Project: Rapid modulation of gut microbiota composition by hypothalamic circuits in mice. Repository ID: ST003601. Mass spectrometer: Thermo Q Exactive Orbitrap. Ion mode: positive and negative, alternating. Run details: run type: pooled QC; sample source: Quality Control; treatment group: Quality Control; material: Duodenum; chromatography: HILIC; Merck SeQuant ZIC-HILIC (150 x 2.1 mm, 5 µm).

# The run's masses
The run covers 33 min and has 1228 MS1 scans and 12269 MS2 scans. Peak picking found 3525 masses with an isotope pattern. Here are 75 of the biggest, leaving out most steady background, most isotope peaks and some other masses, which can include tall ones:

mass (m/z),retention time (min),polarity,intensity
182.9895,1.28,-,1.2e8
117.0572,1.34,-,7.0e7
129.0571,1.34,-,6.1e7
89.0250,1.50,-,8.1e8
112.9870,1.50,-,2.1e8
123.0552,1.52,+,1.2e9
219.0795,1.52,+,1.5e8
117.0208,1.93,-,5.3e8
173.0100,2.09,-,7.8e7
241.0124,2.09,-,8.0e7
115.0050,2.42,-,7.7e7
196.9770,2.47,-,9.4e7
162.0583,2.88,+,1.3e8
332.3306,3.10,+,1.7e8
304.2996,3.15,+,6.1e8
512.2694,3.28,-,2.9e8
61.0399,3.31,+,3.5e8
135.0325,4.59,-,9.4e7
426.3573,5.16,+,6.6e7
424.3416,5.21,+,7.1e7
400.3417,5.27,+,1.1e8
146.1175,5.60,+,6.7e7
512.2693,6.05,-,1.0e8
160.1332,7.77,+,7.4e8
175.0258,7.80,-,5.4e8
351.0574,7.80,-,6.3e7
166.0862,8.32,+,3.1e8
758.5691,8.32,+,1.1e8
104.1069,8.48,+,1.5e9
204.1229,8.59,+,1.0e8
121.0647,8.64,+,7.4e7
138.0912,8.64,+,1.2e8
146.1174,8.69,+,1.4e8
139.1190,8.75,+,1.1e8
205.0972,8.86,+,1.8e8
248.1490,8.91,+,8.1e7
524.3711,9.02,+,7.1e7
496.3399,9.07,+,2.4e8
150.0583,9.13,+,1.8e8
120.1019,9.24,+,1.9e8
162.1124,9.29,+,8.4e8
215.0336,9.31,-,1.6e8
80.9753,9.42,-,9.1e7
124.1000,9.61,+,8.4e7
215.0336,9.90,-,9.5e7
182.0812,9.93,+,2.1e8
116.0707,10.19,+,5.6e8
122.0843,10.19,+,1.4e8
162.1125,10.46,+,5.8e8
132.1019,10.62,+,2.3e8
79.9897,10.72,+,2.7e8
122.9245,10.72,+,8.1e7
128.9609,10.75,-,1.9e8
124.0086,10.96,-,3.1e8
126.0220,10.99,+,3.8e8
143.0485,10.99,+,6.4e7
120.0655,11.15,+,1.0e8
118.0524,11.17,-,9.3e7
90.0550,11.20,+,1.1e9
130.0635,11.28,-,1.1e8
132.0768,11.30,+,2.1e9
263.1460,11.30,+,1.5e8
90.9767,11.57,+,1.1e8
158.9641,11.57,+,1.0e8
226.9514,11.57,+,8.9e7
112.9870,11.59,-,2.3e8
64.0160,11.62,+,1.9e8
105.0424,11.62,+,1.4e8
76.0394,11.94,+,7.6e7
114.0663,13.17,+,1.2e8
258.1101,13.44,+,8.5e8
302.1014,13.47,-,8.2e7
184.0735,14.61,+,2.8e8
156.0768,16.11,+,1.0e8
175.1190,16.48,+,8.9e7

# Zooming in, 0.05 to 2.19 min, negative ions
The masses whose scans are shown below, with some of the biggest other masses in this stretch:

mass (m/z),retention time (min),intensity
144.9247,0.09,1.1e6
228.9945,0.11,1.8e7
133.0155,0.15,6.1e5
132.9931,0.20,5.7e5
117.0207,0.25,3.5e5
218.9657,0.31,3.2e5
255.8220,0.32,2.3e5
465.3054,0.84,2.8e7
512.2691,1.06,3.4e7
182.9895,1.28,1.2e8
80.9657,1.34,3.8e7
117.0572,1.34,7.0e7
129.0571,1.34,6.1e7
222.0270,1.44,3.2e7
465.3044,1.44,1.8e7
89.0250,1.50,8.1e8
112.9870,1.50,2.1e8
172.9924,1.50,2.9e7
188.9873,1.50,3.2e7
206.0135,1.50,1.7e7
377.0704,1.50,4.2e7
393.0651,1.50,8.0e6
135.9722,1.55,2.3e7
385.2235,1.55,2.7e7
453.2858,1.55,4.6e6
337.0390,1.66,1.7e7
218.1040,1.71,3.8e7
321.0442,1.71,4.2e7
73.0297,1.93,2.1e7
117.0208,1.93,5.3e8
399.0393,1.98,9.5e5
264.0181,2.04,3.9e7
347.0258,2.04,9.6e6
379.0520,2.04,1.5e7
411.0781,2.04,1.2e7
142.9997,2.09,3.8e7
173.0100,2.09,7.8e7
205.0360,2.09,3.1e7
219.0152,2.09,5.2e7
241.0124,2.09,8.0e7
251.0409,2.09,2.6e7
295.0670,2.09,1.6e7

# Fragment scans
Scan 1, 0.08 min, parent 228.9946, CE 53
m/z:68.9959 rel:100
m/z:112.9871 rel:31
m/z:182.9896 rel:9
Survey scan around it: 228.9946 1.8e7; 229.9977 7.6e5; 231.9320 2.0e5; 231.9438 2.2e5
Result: Tentative composition C4H3F6O4-. (p = 0.84).
Annotated peaks:
  m/z 182.9896 C3HF6O2- (CH2O2 lost)
  m/z 68.9959 CF3- (C3H3F3O4 lost)

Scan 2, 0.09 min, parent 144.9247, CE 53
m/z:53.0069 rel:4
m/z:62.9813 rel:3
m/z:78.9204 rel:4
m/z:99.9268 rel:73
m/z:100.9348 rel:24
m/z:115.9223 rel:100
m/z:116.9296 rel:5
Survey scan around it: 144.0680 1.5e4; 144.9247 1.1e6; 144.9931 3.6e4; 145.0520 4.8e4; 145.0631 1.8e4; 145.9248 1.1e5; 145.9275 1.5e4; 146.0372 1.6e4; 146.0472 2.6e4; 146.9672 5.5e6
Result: Likely inorganic or metal-containing ion. (p = 0.80)

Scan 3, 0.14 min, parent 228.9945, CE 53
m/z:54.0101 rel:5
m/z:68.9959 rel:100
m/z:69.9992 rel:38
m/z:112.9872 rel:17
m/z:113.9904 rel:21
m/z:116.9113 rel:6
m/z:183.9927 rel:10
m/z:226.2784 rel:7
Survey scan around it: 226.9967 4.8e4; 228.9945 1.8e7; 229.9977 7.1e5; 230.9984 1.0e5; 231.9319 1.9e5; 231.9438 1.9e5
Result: Ion formula C4H3F6O4-; adduct and structure open. (p = 0.96). Class: Organooxygen compounds. This scan alone may not settle the call.
Annotated peaks:
  m/z 68.9959 CF3- (C3H3F3O4 lost)

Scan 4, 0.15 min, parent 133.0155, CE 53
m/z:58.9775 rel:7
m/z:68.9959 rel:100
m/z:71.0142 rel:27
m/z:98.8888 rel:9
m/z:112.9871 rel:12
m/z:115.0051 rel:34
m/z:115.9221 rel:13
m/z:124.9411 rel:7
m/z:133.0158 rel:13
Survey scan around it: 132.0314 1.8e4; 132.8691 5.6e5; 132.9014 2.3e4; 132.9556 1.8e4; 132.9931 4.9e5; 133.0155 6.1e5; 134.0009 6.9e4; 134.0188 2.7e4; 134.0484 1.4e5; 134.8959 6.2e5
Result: Tentative composition C5HN4O-. This scan alone may not settle the call. Some main peaks are unassigned, so the spectrum may be mixed. The spectrum may be mixed.

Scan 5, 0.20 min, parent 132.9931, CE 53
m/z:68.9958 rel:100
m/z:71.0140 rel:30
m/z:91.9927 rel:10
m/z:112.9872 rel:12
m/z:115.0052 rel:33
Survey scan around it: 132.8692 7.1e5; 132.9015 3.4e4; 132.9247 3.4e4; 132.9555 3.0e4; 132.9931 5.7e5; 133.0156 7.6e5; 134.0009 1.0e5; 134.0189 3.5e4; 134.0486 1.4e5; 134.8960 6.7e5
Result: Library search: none. No confident formula. Fragments with one fitting formula: 71.0140 C3H3O2-. The spectrum may be mixed.

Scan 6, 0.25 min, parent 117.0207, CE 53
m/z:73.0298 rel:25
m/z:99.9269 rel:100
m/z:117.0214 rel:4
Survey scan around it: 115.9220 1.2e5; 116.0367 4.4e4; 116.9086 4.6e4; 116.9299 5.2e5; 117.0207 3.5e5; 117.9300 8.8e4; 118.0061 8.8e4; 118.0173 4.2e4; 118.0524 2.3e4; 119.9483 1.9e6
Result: Likely inorganic or metal-containing ion. This scan alone may not settle the call. (p = 0.78) The spectrum may be mixed.

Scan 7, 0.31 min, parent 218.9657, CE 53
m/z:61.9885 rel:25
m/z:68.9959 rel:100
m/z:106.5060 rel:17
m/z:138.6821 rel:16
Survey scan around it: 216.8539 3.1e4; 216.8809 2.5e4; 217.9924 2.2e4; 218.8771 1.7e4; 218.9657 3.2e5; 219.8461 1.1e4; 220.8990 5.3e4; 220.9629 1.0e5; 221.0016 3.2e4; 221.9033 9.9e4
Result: Tentative composition C3H2ClF6O2-. This scan alone may not settle the call. (p = 0.83).
Annotated peaks:
  m/z 68.9959 CF3- (C2H2ClF3O2 lost)

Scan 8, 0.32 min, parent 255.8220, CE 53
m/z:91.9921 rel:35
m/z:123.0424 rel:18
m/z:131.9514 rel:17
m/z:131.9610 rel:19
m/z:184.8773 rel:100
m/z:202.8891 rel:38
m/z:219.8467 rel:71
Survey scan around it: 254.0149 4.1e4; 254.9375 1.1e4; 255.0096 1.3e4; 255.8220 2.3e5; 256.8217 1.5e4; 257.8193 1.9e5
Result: Likely inorganic or metal-containing ion. (p = 0.80)

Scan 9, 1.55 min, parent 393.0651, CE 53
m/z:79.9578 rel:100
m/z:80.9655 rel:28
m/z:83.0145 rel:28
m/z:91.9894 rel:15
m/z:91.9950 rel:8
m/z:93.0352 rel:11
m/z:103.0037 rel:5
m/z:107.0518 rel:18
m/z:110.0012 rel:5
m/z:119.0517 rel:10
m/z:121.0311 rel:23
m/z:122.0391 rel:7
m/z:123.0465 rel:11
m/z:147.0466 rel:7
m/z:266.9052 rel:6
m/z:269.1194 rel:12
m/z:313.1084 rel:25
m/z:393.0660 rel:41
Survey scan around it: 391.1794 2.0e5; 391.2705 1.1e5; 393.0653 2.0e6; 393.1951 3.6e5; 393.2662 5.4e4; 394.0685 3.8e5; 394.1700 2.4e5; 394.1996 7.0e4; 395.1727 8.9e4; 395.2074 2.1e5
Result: Likely formula C18H18O8S ([M-H]-, ion C18H17O8S-). (p = 0.98).
Annotated peaks:
  m/z 393.0660 C18H17O8S- precursor
  m/z 313.1084 C18H17O5- (SO3 lost)
  m/z 269.1194 C17H17O3- (CO5S lost)
  m/z 103.0037 C3H3O4-
  m/z 93.0352 C6H5O-
  m/z 83.0145 C4H3O2-
  m/z 80.9655 HO3S-

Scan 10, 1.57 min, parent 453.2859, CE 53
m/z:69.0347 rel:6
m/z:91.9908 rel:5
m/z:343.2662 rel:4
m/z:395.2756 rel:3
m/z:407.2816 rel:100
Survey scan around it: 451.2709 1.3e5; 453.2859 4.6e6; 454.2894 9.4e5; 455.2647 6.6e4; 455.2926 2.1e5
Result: Ion formula C25H41O7-; adduct and structure open. (p = 0.99). Class: Steroids and steroid derivatives.
Annotated peaks:
  m/z 407.2816 C24H39O5- (CH2O2 lost)
  m/z 69.0347 C4H5O-

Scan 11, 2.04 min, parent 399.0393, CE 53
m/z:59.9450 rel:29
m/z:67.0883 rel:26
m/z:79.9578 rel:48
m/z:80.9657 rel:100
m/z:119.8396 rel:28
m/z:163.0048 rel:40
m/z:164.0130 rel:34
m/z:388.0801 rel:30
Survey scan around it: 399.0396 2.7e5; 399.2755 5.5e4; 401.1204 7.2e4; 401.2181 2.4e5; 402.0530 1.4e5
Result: Likely formula C16H16O10S ([M-H]-, ion C16H15O10S-). This scan alone may not settle the call. (p = 0.79).
Annotated peaks:
  m/z 80.9657 HO3S-

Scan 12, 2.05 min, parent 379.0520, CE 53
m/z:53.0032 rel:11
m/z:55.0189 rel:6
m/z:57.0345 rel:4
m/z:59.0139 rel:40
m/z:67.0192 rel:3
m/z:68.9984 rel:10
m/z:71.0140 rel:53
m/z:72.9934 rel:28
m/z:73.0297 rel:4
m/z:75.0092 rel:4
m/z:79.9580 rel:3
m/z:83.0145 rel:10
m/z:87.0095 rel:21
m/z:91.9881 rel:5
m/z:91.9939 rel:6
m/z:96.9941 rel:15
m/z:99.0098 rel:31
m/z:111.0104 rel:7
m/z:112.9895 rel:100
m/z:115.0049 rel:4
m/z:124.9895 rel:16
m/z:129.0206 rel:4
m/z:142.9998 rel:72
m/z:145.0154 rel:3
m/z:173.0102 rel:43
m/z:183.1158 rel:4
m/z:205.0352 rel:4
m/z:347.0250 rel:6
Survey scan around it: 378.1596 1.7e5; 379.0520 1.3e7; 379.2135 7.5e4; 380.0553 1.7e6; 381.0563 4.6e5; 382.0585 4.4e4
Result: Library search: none. No confident formula. Fragments with one fitting formula: 72.9934 C2HO3-, 71.0140 C3H3O2-, 59.0139 C2H3O2-, 55.0189 C3H3O-.

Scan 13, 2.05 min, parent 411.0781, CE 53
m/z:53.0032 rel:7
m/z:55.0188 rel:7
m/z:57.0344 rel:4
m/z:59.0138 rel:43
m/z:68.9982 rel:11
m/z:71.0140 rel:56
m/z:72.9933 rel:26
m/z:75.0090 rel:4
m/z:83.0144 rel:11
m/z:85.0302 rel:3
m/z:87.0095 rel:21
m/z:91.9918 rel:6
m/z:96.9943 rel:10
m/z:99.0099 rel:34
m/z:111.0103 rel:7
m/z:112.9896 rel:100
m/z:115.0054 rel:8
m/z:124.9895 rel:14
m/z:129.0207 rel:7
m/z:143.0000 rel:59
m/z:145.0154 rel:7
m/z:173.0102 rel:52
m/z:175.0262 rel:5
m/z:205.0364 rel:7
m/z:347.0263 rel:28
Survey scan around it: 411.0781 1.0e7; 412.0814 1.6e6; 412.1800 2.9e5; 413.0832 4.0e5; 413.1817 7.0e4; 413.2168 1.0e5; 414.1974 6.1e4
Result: Tentative composition C14H19O14-. (p = 0.75).
Annotated peaks:
  m/z 347.0263 C12H11O12-
  m/z 205.0364 C7H9O7-
  m/z 173.0102 C6H5O6-
  m/z 87.0095 C3H3O3-
  m/z 83.0144 C4H3O2-
  m/z 75.0090 C2H3O3-
  m/z 72.9933 C2HO3-
  m/z 71.0140 C3H3O2-
  m/z 68.9982 C3HO2-
  m/z 59.0138 C2H3O2-
  m/z 57.0344 C3H5O-
  m/z 55.0188 C3H3O-
  m/z 53.0032 C3HO-

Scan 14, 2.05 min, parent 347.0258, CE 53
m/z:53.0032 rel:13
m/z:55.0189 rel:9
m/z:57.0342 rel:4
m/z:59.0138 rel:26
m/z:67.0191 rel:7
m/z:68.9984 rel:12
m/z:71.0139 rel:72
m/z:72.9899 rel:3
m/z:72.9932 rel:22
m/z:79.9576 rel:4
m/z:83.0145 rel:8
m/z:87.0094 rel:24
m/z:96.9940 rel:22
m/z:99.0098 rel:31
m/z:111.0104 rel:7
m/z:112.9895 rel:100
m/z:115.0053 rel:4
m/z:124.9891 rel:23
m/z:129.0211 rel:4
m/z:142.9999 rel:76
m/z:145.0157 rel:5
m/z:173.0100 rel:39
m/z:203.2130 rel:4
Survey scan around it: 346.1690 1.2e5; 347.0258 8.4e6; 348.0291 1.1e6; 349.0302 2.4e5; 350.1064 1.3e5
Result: Comes out with scan 13, which has this ion among its fragments, so it may be a piece formed before the scan. Without that clue: Tentative composition C12H11O12-. (p = 0.66).
Annotated peaks:
  m/z 173.0100 C6H5O6- (C6H6O6 lost)
  m/z 99.0098 C4H3O3-
  m/z 96.9940 C4HO3-
  m/z 87.0094 C3H3O3-
  m/z 83.0145 C4H3O2-
  m/z 72.9932 C2HO3-
  m/z 71.0139 C3H3O2-
  m/z 68.9984 C3HO2-
  m/z 67.0191 C4H3O-
  m/z 59.0138 C2H3O2-
  m/z 55.0189 C3H3O-
  m/z 53.0032 C3HO-

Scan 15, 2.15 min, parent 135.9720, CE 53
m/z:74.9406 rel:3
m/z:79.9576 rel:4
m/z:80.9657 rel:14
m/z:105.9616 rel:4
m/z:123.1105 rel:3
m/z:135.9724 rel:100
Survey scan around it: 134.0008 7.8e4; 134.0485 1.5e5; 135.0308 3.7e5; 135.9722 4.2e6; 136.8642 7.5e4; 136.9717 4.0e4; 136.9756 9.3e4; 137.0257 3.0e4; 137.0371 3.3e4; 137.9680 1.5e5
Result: Likely inorganic or metal-containing ion. (p = 0.65)

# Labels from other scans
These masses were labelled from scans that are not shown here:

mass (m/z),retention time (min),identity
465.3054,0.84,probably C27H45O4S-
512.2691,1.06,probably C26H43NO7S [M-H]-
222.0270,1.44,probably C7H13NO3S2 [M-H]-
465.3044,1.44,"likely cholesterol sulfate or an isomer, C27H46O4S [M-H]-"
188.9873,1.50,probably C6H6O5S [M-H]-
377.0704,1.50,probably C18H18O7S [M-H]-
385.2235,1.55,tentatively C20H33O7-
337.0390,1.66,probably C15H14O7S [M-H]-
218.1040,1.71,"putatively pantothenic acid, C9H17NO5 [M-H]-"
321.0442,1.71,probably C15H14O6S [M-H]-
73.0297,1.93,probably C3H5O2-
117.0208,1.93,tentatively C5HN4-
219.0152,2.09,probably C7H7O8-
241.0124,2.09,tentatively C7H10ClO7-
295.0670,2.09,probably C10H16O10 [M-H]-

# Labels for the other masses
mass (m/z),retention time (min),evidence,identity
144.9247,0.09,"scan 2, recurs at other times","probably an inorganic or metal-containing ion (perhaps background, or a peak's tail)"
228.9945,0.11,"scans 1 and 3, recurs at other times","tentatively C4H3F6O4- (perhaps background, or a peak's tail)"
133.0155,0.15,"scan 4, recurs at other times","tentatively C5HN4O- (the spectrum may be mixed) (perhaps background, or a peak's tail)"
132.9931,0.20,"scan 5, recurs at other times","unlabelled (perhaps background, or a peak's tail)"
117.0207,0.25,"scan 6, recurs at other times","probably an inorganic or metal-containing ion (perhaps background, or a peak's tail)"
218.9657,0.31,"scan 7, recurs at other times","tentatively C3H2ClF6O2- (perhaps background, or a peak's tail)"
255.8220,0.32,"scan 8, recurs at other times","probably an inorganic or metal-containing ion (perhaps background, or a peak's tail)"
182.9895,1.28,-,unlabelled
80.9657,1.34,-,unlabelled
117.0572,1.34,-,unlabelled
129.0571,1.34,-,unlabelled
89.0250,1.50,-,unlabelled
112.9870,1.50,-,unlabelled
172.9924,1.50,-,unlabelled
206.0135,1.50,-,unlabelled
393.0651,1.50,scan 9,probably C18H18O8S [M-H]-
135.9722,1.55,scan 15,probably an inorganic or metal-containing ion
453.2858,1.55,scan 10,C25H41O7-
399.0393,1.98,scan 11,probably C16H16O10S [M-H]-
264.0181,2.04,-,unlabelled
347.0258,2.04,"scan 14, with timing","C12H11O12-, probably an in-source fragment of the molecule that gives 411.0781 (tentatively C14H19O14-)"
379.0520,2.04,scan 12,unlabelled
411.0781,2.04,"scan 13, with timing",probably [2M-H]- of the molecule that gives 241.0124 (tentatively C7H10O7)
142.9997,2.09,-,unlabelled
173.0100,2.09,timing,probably [M-H]- of the molecule that gives 219.0152 (C6H6O6)
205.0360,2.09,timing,probably [M-H]- of the molecule that gives 241.0124 (tentatively C7H10O7)
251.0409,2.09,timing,probably [M+HCOO]- of the molecule that gives 241.0124 (tentatively C7H10O7)

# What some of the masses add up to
- At 2.09 min, 4 masses probably come from one molecule, C7H10O7: 241.0124 [M+Cl]-, 205.0360 [M-H]-, 251.0409 [M+HCOO]- and 411.0781 [2M-H]-.
- At 2.09 min, 2 masses probably come from one molecule, C6H6O6: 219.0152 [M+HCOO]- and 173.0100 [M-H]-.